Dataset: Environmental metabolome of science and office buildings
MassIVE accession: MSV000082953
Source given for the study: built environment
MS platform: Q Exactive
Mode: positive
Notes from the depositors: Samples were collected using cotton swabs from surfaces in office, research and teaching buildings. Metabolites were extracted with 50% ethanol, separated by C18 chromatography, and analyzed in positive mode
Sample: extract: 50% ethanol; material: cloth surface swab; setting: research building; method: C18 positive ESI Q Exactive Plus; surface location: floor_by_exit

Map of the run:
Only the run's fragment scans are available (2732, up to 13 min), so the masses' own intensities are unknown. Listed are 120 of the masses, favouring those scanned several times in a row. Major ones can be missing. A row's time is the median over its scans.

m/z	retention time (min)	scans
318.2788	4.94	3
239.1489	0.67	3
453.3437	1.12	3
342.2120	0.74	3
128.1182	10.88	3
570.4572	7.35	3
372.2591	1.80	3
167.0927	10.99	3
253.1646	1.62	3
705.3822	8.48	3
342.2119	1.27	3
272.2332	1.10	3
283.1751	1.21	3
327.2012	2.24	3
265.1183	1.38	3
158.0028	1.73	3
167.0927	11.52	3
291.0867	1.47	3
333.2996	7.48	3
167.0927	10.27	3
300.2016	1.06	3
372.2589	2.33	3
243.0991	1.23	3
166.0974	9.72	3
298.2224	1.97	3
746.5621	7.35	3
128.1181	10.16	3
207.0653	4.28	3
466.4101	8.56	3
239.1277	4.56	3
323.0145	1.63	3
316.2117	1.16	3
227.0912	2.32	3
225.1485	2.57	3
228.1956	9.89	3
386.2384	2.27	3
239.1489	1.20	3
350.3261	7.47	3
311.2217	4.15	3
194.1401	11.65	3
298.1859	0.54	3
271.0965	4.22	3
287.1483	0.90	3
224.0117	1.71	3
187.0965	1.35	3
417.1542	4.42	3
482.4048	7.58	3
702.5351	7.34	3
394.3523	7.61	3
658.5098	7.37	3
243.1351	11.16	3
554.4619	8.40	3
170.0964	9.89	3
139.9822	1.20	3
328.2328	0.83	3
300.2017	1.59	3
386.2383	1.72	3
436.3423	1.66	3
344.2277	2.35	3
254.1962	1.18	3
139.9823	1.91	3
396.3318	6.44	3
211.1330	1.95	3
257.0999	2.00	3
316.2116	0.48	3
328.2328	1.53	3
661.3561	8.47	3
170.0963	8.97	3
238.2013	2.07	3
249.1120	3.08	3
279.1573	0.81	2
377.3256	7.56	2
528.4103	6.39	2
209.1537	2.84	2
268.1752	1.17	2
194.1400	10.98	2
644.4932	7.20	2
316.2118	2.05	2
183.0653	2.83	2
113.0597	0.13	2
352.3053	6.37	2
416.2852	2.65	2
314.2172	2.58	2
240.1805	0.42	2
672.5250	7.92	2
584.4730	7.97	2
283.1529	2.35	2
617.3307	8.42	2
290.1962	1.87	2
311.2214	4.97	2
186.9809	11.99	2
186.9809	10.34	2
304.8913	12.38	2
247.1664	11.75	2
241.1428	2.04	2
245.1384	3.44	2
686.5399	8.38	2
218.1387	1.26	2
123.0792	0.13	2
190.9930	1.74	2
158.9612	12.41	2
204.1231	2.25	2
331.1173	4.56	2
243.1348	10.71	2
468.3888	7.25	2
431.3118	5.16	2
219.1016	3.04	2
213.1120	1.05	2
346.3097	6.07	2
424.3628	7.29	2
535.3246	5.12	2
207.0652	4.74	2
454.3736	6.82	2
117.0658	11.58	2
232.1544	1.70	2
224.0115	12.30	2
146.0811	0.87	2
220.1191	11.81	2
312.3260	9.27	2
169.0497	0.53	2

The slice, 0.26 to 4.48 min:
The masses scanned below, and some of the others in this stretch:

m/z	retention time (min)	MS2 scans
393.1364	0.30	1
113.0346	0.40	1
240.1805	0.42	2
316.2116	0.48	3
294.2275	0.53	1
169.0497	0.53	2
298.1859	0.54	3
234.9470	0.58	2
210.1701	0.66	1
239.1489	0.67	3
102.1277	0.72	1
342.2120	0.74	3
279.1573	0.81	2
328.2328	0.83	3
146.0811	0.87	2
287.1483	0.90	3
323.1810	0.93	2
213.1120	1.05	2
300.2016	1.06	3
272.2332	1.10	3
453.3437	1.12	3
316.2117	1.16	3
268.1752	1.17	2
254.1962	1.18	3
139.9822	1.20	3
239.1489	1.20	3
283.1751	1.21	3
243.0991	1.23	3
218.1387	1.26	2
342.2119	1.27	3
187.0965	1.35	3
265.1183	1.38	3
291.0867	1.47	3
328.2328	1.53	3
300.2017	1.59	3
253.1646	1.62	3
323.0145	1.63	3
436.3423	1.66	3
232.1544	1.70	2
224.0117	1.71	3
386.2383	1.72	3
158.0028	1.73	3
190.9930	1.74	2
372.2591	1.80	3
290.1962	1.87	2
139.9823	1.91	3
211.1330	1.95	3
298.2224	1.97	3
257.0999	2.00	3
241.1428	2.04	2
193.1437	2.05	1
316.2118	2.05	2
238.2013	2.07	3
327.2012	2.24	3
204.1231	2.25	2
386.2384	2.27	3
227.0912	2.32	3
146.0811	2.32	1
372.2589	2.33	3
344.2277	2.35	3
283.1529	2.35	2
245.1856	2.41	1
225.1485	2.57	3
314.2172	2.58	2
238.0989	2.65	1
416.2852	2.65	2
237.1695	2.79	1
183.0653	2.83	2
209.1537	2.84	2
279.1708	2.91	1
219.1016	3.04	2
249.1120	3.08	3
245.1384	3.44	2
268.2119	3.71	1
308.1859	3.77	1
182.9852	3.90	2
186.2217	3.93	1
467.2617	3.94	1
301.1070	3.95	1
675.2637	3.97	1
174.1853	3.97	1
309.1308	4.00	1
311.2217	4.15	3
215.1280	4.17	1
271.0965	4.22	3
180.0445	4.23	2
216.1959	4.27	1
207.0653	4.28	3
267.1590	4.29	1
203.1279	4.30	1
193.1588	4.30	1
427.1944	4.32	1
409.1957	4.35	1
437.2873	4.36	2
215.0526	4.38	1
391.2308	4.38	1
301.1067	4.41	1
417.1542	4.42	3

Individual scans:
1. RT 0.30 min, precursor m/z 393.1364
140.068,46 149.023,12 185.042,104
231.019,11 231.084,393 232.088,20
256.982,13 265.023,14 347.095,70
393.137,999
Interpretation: Ion formula probably C14H26NaO11+. Another ion of the same compound would help confirm this.
Peak formulas, by exact mass: m/z 185.042 C6H10NaO5+; m/z 231.084 C8H16NaO6+; m/z 347.095 C12H20NaO10+ (loss of C2H6O); m/z 393.137 C14H26NaO11+ precursor

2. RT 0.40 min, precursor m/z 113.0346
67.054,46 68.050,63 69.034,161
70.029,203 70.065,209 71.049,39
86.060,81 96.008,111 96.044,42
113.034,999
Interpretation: Composition C4H5N2O2+; not identified further.

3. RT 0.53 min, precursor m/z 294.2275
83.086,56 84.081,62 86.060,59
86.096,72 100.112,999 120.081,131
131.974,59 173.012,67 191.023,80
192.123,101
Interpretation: Ion formula probably C14H32NO5+. This spectrum alone may not be enough to confirm it.
Peak formulas, by exact mass: m/z 83.086 C6H11+; m/z 192.123 C8H18NO4+

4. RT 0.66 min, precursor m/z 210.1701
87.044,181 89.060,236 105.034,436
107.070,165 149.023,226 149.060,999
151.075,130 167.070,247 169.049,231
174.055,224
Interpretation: Ion formula probably C9H24NO4+. This spectrum alone may not be enough to confirm it. Much of the strong signal is not assigned to this ion.

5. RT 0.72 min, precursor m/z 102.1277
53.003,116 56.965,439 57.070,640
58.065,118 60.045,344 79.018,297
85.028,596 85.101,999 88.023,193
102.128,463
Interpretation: Ion formula probably C6H16N+.

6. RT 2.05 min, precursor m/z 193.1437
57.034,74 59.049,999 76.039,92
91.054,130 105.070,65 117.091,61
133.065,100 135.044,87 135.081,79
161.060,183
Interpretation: C9H21O4+; most likely C9H20O4 as [M+H]+. No structure assigned. Class: Organooxygen compounds.
Peak formulas, by exact mass: m/z 57.034 C3H5O+; m/z 59.049 C3H7O+; m/z 91.054 C7H7+; m/z 105.070 C8H9+; m/z 117.091 C6H13O2+ (loss of C3H8O2)
Candidates for C9H20O4 [M+H]+, with the chance of each: 2-[2-(2-hydroxypropoxy)propoxy]propan-1-ol, CC(O)COC(C)COC(C)CO: 38%; 1-[1-(2-methoxyethoxy)propan-2-yloxy]propan-2-ol, COCCOCC(C)OCC(C)O: 4%; 2-[2-(3-hydroxypropoxy)propoxy]propan-1-ol, CC(CO)OCC(C)OCCCO: 4%; not listed: 54%

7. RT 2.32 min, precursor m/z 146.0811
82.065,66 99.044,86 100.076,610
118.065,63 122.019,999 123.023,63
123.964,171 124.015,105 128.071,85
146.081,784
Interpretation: C6H12NO3+; most likely C6H11NO3 as [M+H]+. No structure assigned.

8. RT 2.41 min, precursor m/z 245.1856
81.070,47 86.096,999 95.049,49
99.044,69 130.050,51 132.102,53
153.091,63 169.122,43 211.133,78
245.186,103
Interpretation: C12H25N2O3+; most likely C12H24N2O3 as [M+H]+. No structure assigned. Class: Carboxylic acids and derivatives.
Peak formulas, by exact mass: m/z 81.070 C6H9+; m/z 86.096 C5H12N+; m/z 95.049 C6H7O+; m/z 99.044 C5H7O2+; m/z 130.050 C5H8NO3+; m/z 132.102 C6H14NO2+; m/z 153.091 C9H13O2+; m/z 169.122 C10H17O2+ (loss of C2H8N2O); m/z 245.186 C12H25N2O3+ precursor
Candidates for C12H24N2O3 [M+H]+, with the chance of each: H-Leu-Ile-OH, CCC(C)C(NC(=O)C(N)CC(C)C)C(=O)O: 8%; Leucylleucine, CC(C)CC(N)C(=O)NC(CC(C)C)C(=O)O: 7%; not listed: 85%

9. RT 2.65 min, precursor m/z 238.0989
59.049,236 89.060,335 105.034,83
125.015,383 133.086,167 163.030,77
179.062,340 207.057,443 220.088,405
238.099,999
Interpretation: Likely Ketamine, CNC1(c2ccccc2Cl)CCCCC1=O or a close isomer (C13H16ClNO, [M+H]+). Class: Benzene and substituted derivatives.
Peak formulas, by exact mass: m/z 59.049 C3H7O+; m/z 105.034 C7H5O+; m/z 125.015 C7H6Cl+; m/z 163.030 C10H8Cl+ (loss of C3H9NO); m/z 179.062 C11H12Cl+ (loss of C2H5NO); m/z 207.057 C12H12ClO+ (loss of CH5N); m/z 220.088 C13H15ClN+ (loss of H2O); m/z 238.099 C13H17ClNO+ precursor
Candidates for C13H16ClNO [M+H]+, with the chance of each: Ketamine, CNC1(c2ccccc2Cl)CCCCC1=O: 44%; 1-(2-chlorophenyl)-2-methyliminocyclohexan-1-ol, CN=C1CCCCC1(O)c1ccccc1Cl: 6%; 1-(2-Chloro-N-methylbenzimidoyl)cyclopentanol, CN=C(c1ccccc1Cl)C1(O)CCCC1: 4%; not listed: 46%

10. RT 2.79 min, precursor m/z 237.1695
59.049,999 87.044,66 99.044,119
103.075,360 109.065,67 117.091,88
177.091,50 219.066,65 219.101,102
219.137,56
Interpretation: Ion formula probably C11H25O5+. This spectrum alone may not be enough to confirm it.
Peak formulas, by exact mass: m/z 59.049 C3H7O+; m/z 87.044 C4H7O2+; m/z 99.044 C5H7O2+; m/z 103.075 C5H11O2+; m/z 109.065 C7H9O+; m/z 117.091 C6H13O2+

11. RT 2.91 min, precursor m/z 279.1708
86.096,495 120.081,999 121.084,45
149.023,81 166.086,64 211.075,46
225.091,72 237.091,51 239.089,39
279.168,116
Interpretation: Tentatively H-Phe-Leu-OH, CC(C)CC(NC(=O)C(N)Cc1ccccc1)C(=O)O or a related isomer (C15H22N2O3, [M+H]+). Class: Carboxylic acids and derivatives.
Peak formulas, by exact mass: m/z 86.096 C5H12N+; m/z 120.081 C8H10N+; m/z 149.023 C8H5O3+; m/z 166.086 C9H12NO2+; m/z 279.168 C15H23N2O3+ precursor

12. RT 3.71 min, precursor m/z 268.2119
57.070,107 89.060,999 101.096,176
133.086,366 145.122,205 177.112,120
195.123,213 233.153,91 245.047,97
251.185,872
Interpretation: Likely Tetraethyleneglycol monobutyl ether, CCCCOCCOCCOCCOCCO (C12H26O5, [M+NH4]+). Class: Organooxygen compounds.
Peak formulas, by exact mass: m/z 57.070 C4H9+ (*CCCC); m/z 89.060 C4H9O2+ (*CCOCCO); m/z 101.096 C6H13O+ (*CCOCCCC); m/z 133.086 C6H13O3+ (*CCOCCOCCO); m/z 145.122 C8H17O2+ (*CCOCCOCCCC); m/z 195.123 C8H19O5+ (*OCCOCCOCCOCCO); m/z 251.185 C12H27O5+ (loss of NH3)
Candidates for C12H26O5 [M+NH4]+, with the chance of each: Tetraethyleneglycol monobutyl ether, CCCCOCCOCCOCCOCCO: 87%; not listed: 13%

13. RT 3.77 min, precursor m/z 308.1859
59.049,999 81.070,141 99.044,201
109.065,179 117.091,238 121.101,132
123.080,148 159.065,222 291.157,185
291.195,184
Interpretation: Candidate ion formulas, none certain: C17H26NO4+, score 0.81. If C17H26NO4+: assigned ions: 159.065 C7H11O4+, 123.080 C8H11O+, 121.101 C9H13+, 117.091 C6H13O2+, 109.065 C7H9O+, 99.044 C5H7O2+, 81.070 C6H9+, 59.049 C3H7O+. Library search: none.

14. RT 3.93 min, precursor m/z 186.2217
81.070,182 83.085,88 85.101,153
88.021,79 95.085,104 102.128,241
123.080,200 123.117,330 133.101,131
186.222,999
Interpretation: Ion formula probably C12H28N+.

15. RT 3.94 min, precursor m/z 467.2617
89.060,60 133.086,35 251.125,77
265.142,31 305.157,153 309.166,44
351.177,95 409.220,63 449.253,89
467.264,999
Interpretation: C23H40NaO8+; most likely C23H40O8 as [M+Na]+. No structure assigned.
Peak formulas, by exact mass: m/z 89.060 C4H9O2+; m/z 133.086 C6H13O3+; m/z 251.125 C12H20NaO4+; m/z 265.142 C13H22NaO4+; m/z 305.157 C12H26NaO7+; m/z 309.166 C15H26NaO5+; m/z 351.177 C17H28NaO6+; m/z 467.264 C23H40NaO8+ precursor

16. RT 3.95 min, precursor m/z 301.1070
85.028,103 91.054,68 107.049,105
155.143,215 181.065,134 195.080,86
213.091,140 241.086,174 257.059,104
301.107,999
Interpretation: Ion formula probably C17H17O5+.
Peak formulas, by exact mass: m/z 85.028 C4H5O2+; m/z 91.054 C7H7+; m/z 107.049 C7H7O+; m/z 181.065 C13H9O+; m/z 195.080 C14H11O+; m/z 213.091 C14H13O2+ (loss of C3H4O3); m/z 241.086 C15H13O3+ (loss of C2H4O2); m/z 301.107 C17H17O5+ precursor

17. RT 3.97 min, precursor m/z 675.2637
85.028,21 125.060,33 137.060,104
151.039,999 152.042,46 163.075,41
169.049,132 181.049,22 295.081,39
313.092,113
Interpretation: Tentatively COc1cc(CC(CO)C(CO)Cc2ccc(OC3OC(COC(=O)c4ccc(O)c(OC)c4)C(O)C(O)C3O)c(OC)c2)ccc1O or a related isomer (C34H42O14, [M+H]+). Class: Lignan glycosides.
Peak formulas, by exact mass: m/z 137.060 C8H9O2+; m/z 151.039 C8H7O3+; m/z 163.075 C10H11O2+; m/z 169.049 C8H9O4+; m/z 313.092 C14H17O8+
Candidates for C34H42O14 [M+H]+, with the chance of each: COc1cc(CC(CO)C(CO)Cc2ccc(OC3OC(COC(=O)c4ccc(O)c(OC)c4)C(O)C(O)C3O)c(OC)c2)ccc1O: 41%; not listed: 59%

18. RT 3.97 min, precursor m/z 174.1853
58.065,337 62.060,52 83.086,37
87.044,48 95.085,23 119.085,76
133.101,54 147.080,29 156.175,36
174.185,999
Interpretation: C10H24NO+; most likely C10H23NO as [M+H]+. No structure assigned.
Peak formulas, by exact mass: m/z 58.065 C3H8N+; m/z 62.060 C2H8NO+; m/z 83.086 C6H11+; m/z 95.085 C7H11+; m/z 156.175 C10H22N+ (loss of H2O); m/z 174.185 C10H24NO+ precursor

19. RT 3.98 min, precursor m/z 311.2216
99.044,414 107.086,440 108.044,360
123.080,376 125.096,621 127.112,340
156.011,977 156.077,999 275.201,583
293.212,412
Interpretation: Ion formula probably C18H31O4+.
Peak formulas, by exact mass: m/z 99.044 C5H7O2+; m/z 107.086 C8H11+; m/z 123.080 C8H11O+; m/z 125.096 C8H13O+; m/z 127.112 C8H15O+; m/z 275.201 C18H27O2+ (loss of 2 H2O); m/z 293.212 C18H29O3+ (loss of H2O)

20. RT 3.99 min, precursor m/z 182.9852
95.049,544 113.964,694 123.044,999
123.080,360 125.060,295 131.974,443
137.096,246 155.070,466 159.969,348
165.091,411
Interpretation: Probably not a sample metabolite as such: iron adduct ion, FeC5H7N2O2+. A better scan would help confirm this.

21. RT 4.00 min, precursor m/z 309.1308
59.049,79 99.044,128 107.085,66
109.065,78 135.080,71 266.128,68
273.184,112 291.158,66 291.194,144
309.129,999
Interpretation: Ion formula probably C14H22NaO6+. Another ion of the same compound would help confirm this.
Peak formulas, by exact mass: m/z 59.049 C3H7O+; m/z 99.044 C5H7O2+; m/z 107.085 C8H11+; m/z 109.065 C7H9O+; m/z 135.080 C9H11O+; m/z 309.129 C14H22NaO6+ precursor

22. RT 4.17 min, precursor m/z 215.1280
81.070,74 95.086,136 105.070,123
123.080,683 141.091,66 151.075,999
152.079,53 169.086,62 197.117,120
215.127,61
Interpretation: Composition C11H19O4+; not identified further.
Peak formulas, by exact mass: m/z 81.070 C6H9+; m/z 95.086 C7H11+; m/z 105.070 C8H9+; m/z 123.080 C8H11O+ (loss of C3H8O3); m/z 141.091 C8H13O2+ (loss of C3H6O2); m/z 151.075 C9H11O2+; m/z 169.086 C9H13O3+ (loss of C2H6O); m/z 197.117 C11H17O3+ (loss of H2O); m/z 215.127 C11H19O4+ precursor

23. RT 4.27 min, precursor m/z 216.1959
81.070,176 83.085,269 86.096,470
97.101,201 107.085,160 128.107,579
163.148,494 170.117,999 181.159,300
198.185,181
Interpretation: Composition C12H26NO2+; not identified further.
Peak formulas, by exact mass: m/z 81.070 C6H9+; m/z 83.085 C6H11+; m/z 97.101 C7H13+; m/z 107.085 C8H11+; m/z 163.148 C12H19+ (loss of 2 H2O + NH3); m/z 181.159 C12H21O+ (loss of H2O + NH3); m/z 198.185 C12H24NO+ (loss of H2O)

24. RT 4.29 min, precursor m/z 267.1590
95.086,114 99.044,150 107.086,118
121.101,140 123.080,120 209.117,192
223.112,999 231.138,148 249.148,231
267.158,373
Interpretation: Composition C15H23O4+; not identified further.
Peak formulas, by exact mass: m/z 95.086 C7H11+; m/z 99.044 C5H7O2+; m/z 107.086 C8H11+; m/z 121.101 C9H13+; m/z 123.080 C8H11O+; m/z 209.117 C12H17O3+ (loss of C3H6O); m/z 231.138 C15H19O2+ (loss of 2 H2O); m/z 249.148 C15H21O3+ (loss of H2O); m/z 267.158 C15H23O4+ precursor

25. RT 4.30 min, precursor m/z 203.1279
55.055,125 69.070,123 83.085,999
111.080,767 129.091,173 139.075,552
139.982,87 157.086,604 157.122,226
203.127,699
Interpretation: Tentatively 8-ethoxy-8-oxooctanoic acid, CCOC(=O)CCCCCCC(=O)O or a related isomer (C10H18O4, [M+H]+). Class: Fatty Acyls.
Peak formulas, by exact mass: m/z 55.055 C4H7+; m/z 69.070 C5H9+; m/z 83.085 C6H11+; m/z 111.080 C7H11O+ (loss of C3H8O3); m/z 129.091 C7H13O2+ (loss of C3H6O2); m/z 139.075 C8H11O2+; m/z 157.086 C8H13O3+ (loss of C2H6O); m/z 157.122 C9H17O2+ (loss of CH2O2); m/z 203.127 C10H19O4+ precursor
Candidates for C10H18O4 [M+H]+, with the chance of each: 8-ethoxy-8-oxooctanoic acid, CCOC(=O)CCCCCCC(=O)O: 40%; Sebacic acid, O=C(O)CCCCCCCCC(=O)O: 4%; not listed: 56%

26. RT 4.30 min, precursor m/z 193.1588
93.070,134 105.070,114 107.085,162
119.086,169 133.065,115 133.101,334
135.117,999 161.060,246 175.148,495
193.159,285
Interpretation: C13H21O+; most likely C13H20O as [M+H]+. No structure assigned.
Peak formulas, by exact mass: m/z 93.070 C7H9+; m/z 105.070 C8H9+ (loss of C5H12O); m/z 107.085 C8H11+ (loss of C5H10O); m/z 119.086 C9H11+ (loss of C4H10O); m/z 133.101 C10H13+ (loss of C3H8O); m/z 135.117 C10H15+ (loss of C3H6O); m/z 175.148 C13H19+ (loss of H2O); m/z 193.159 C13H21O+ precursor

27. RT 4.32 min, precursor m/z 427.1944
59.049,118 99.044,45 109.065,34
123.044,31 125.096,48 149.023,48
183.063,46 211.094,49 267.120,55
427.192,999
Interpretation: Ion formula probably C19H32NaO9+.
Peak formulas, by exact mass: m/z 59.049 C3H7O+; m/z 99.044 C5H7O2+; m/z 109.065 C7H9O+; m/z 123.044 C7H7O2+; m/z 125.096 C8H13O+; m/z 149.023 C8H5O3+; m/z 183.063 C7H12NaO4+; m/z 211.094 C9H16NaO4+; m/z 267.120 C12H20NaO5+; m/z 427.192 C19H32NaO9+ precursor

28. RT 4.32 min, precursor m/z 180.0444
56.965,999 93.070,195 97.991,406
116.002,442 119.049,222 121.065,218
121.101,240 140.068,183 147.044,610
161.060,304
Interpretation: Formula: undetermined. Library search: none.

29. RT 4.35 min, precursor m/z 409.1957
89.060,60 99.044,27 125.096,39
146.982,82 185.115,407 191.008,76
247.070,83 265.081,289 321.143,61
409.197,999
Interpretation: Tentatively bis[2-(2-butoxyethoxy)ethyl] hydrogen phosphate, CCCCOCCOCCOP(=O)(O)OCCOCCOCCCC or a related isomer (C16H35O8P, [M+Na]+).
Peak formulas, by exact mass: m/z 89.060 C4H9O2+; m/z 99.044 C5H7O2+; m/z 125.096 C8H13O+; m/z 146.982 C2H5NaO4P+; m/z 185.115 C8H18NaO3+; m/z 191.008 C4H9NaO5P+; m/z 247.070 C8H17NaO5P+; m/z 265.081 C8H19NaO6P+; m/z 321.143 C12H27NaO6P+ (loss of C4H8O2); m/z 409.197 C16H35NaO8P+ precursor
Candidates for C16H35O8P [M+Na]+, with the chance of each: bis[2-(2-butoxyethoxy)ethyl] hydrogen phosphate, CCCCOCCOCCOP(=O)(O)OCCOCCOCCCC: 38%; bis(2-hexylperoxyethyl) hydrogen phosphate, CCCCCCOOCCOP(=O)(O)OCCOOCCCCCC: 4%; not listed: 58%

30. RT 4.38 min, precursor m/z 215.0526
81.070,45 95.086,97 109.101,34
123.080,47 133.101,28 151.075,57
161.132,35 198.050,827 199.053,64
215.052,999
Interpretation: Ion formula probably C13H11OS+.
Peak formulas, by exact mass: m/z 198.050 C13H10S+•; m/z 215.052 C13H11OS+ precursor
Candidates for C13H10OS [M+H]+, with the chance of each: 9H-thioxanthene 10-oxide, O=S1c2ccccc2Cc2ccccc21: 43%; not listed: 57%

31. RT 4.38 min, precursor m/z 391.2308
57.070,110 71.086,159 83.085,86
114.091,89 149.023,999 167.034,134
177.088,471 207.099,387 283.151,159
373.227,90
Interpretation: Ion formula probably C19H35O8+.
Peak formulas, by exact mass: m/z 57.070 C4H9+; m/z 71.086 C5H11+; m/z 83.085 C6H11+; m/z 149.023 C8H5O3+; m/z 167.034 C8H7O4+

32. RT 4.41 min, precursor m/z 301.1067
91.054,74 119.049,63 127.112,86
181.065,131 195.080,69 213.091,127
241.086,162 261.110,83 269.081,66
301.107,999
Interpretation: C17H17O5+; most likely C17H16O5 as [M+H]+. No structure assigned.
Peak formulas, by exact mass: m/z 91.054 C7H7+; m/z 119.049 C8H7O+; m/z 181.065 C13H9O+; m/z 195.080 C14H11O+; m/z 213.091 C14H13O2+ (loss of C3H4O3); m/z 241.086 C15H13O3+ (loss of C2H4O2); m/z 269.081 C16H13O4+ (loss of CH4O); m/z 301.107 C17H17O5+ precursor
Candidates for C17H16O5 [M+H]+, with the chance of each: COc1cc(C=Cc2cc(C=O)c(O)c(OC)c2)ccc1O: 10%; not listed: 90%

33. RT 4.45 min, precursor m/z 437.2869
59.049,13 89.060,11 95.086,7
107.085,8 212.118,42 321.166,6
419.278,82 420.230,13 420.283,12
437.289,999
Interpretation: C23H42NaO6+; most likely C23H42O6 as [M+Na]+. No structure assigned.
Peak formulas, by exact mass: m/z 59.049 C3H7O+; m/z 95.086 C7H11+; m/z 107.085 C8H11+; m/z 321.166 C16H26NaO5+; m/z 419.278 C23H40NaO5+ (loss of H2O); m/z 437.289 C23H42NaO6+ precursor

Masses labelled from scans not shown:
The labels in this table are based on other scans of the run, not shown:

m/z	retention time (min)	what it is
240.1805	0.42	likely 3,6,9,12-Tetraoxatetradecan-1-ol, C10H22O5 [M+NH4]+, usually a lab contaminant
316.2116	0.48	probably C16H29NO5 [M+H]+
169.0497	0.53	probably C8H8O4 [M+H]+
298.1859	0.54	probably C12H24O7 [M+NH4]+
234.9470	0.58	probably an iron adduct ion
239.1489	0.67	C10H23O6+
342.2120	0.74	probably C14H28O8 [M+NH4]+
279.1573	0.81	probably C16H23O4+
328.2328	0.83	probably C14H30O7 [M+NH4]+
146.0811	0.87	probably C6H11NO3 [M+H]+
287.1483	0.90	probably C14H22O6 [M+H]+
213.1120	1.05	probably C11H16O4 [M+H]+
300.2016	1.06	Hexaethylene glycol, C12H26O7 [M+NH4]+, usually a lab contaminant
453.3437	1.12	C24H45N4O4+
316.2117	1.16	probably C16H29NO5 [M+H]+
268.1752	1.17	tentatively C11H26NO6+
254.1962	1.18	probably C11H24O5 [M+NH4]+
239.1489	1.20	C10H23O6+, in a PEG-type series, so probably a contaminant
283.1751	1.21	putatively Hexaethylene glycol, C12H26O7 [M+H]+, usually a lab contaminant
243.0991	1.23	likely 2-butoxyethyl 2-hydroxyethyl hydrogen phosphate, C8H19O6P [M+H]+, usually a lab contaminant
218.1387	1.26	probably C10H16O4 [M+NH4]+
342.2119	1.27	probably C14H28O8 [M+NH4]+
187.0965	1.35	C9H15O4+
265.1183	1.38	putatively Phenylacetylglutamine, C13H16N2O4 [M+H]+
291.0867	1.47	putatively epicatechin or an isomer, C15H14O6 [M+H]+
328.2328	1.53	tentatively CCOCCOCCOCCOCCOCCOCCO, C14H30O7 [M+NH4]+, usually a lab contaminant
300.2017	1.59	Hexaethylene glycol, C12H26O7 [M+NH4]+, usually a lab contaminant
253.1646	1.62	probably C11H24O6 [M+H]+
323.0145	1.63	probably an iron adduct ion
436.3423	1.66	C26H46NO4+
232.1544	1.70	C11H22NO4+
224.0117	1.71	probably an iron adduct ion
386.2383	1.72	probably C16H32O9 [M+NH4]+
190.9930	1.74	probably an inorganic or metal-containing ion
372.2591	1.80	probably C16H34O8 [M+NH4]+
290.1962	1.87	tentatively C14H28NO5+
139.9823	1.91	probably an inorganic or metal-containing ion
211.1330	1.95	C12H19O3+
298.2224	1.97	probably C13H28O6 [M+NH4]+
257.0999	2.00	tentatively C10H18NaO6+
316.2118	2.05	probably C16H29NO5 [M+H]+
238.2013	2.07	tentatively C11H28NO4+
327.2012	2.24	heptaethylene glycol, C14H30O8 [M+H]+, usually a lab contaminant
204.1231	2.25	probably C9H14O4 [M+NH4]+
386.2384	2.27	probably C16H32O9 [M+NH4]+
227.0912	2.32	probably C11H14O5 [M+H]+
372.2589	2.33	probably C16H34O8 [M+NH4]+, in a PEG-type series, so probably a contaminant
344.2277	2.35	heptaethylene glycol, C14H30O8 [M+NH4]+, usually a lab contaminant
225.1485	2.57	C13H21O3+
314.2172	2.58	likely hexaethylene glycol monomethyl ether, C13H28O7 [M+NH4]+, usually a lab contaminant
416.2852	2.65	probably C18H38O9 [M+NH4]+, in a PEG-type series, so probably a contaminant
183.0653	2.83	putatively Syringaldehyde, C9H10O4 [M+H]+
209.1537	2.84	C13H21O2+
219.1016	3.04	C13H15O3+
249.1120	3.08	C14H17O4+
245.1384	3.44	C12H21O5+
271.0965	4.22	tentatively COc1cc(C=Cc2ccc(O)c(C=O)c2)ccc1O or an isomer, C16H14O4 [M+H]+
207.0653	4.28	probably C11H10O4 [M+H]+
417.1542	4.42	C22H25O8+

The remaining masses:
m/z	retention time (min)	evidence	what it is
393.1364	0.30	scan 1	tentatively C14H26NaO11+
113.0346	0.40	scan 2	probably C4H5N2O2+
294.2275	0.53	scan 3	tentatively C14H32NO5+
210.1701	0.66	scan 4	tentatively C9H24NO4+ (the spectrum may be mixed)
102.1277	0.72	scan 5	tentatively C6H16N+
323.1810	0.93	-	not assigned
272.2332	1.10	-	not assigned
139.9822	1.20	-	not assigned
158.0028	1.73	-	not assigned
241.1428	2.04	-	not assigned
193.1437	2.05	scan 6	probably C9H20O4 [M+H]+
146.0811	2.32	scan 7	probably C6H11NO3 [M+H]+
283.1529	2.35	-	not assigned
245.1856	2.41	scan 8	probably C12H24N2O3 [M+H]+
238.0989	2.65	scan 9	likely Ketamine or an isomer, C13H16ClNO [M+H]+
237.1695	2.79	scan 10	tentatively C11H25O5+
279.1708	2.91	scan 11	tentatively H-Phe-Leu-OH or an isomer, C15H22N2O3 [M+H]+
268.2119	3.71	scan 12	likely Tetraethyleneglycol monobutyl ether, C12H26O5 [M+NH4]+, usually a lab contaminant
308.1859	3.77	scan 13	not assigned
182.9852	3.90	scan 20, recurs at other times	probably an iron adduct ion (perhaps background, or a peak's tail)
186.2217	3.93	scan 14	tentatively C12H28N+
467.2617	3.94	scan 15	probably C23H40O8 [M+Na]+
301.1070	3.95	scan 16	tentatively C17H17O5+
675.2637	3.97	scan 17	tentatively COc1cc(CC(CO)C(CO)Cc2ccc(OC3OC(COC(=O)c4ccc(O)c(OC)c4)C(O)C(O)C3O)c(OC)c2)ccc1O or an isomer, C34H42O14 [M+H]+
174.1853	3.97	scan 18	probably C10H23NO [M+H]+
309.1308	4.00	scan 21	tentatively C14H22NaO6+
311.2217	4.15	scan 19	tentatively C18H31O4+
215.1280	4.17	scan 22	C11H19O4+
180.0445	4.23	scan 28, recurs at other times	not assigned (perhaps background, or a peak's tail)
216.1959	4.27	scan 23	C12H26NO2+
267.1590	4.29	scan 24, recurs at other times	C15H23O4+ (perhaps background, or a peak's tail)
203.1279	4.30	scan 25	tentatively 8-ethoxy-8-oxooctanoic acid or an isomer, C10H18O4 [M+H]+
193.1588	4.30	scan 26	probably C13H20O [M+H]+
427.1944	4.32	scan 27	tentatively C19H32NaO9+
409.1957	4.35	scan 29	tentatively bis[2-(2-butoxyethoxy)ethyl] hydrogen phosphate or an isomer, C16H35O8P [M+Na]+, usually a lab contaminant
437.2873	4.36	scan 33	probably C23H42O6 [M+Na]+
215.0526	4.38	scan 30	tentatively C13H11OS+
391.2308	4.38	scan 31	tentatively C19H35O8+
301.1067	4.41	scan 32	probably C17H16O5 [M+H]+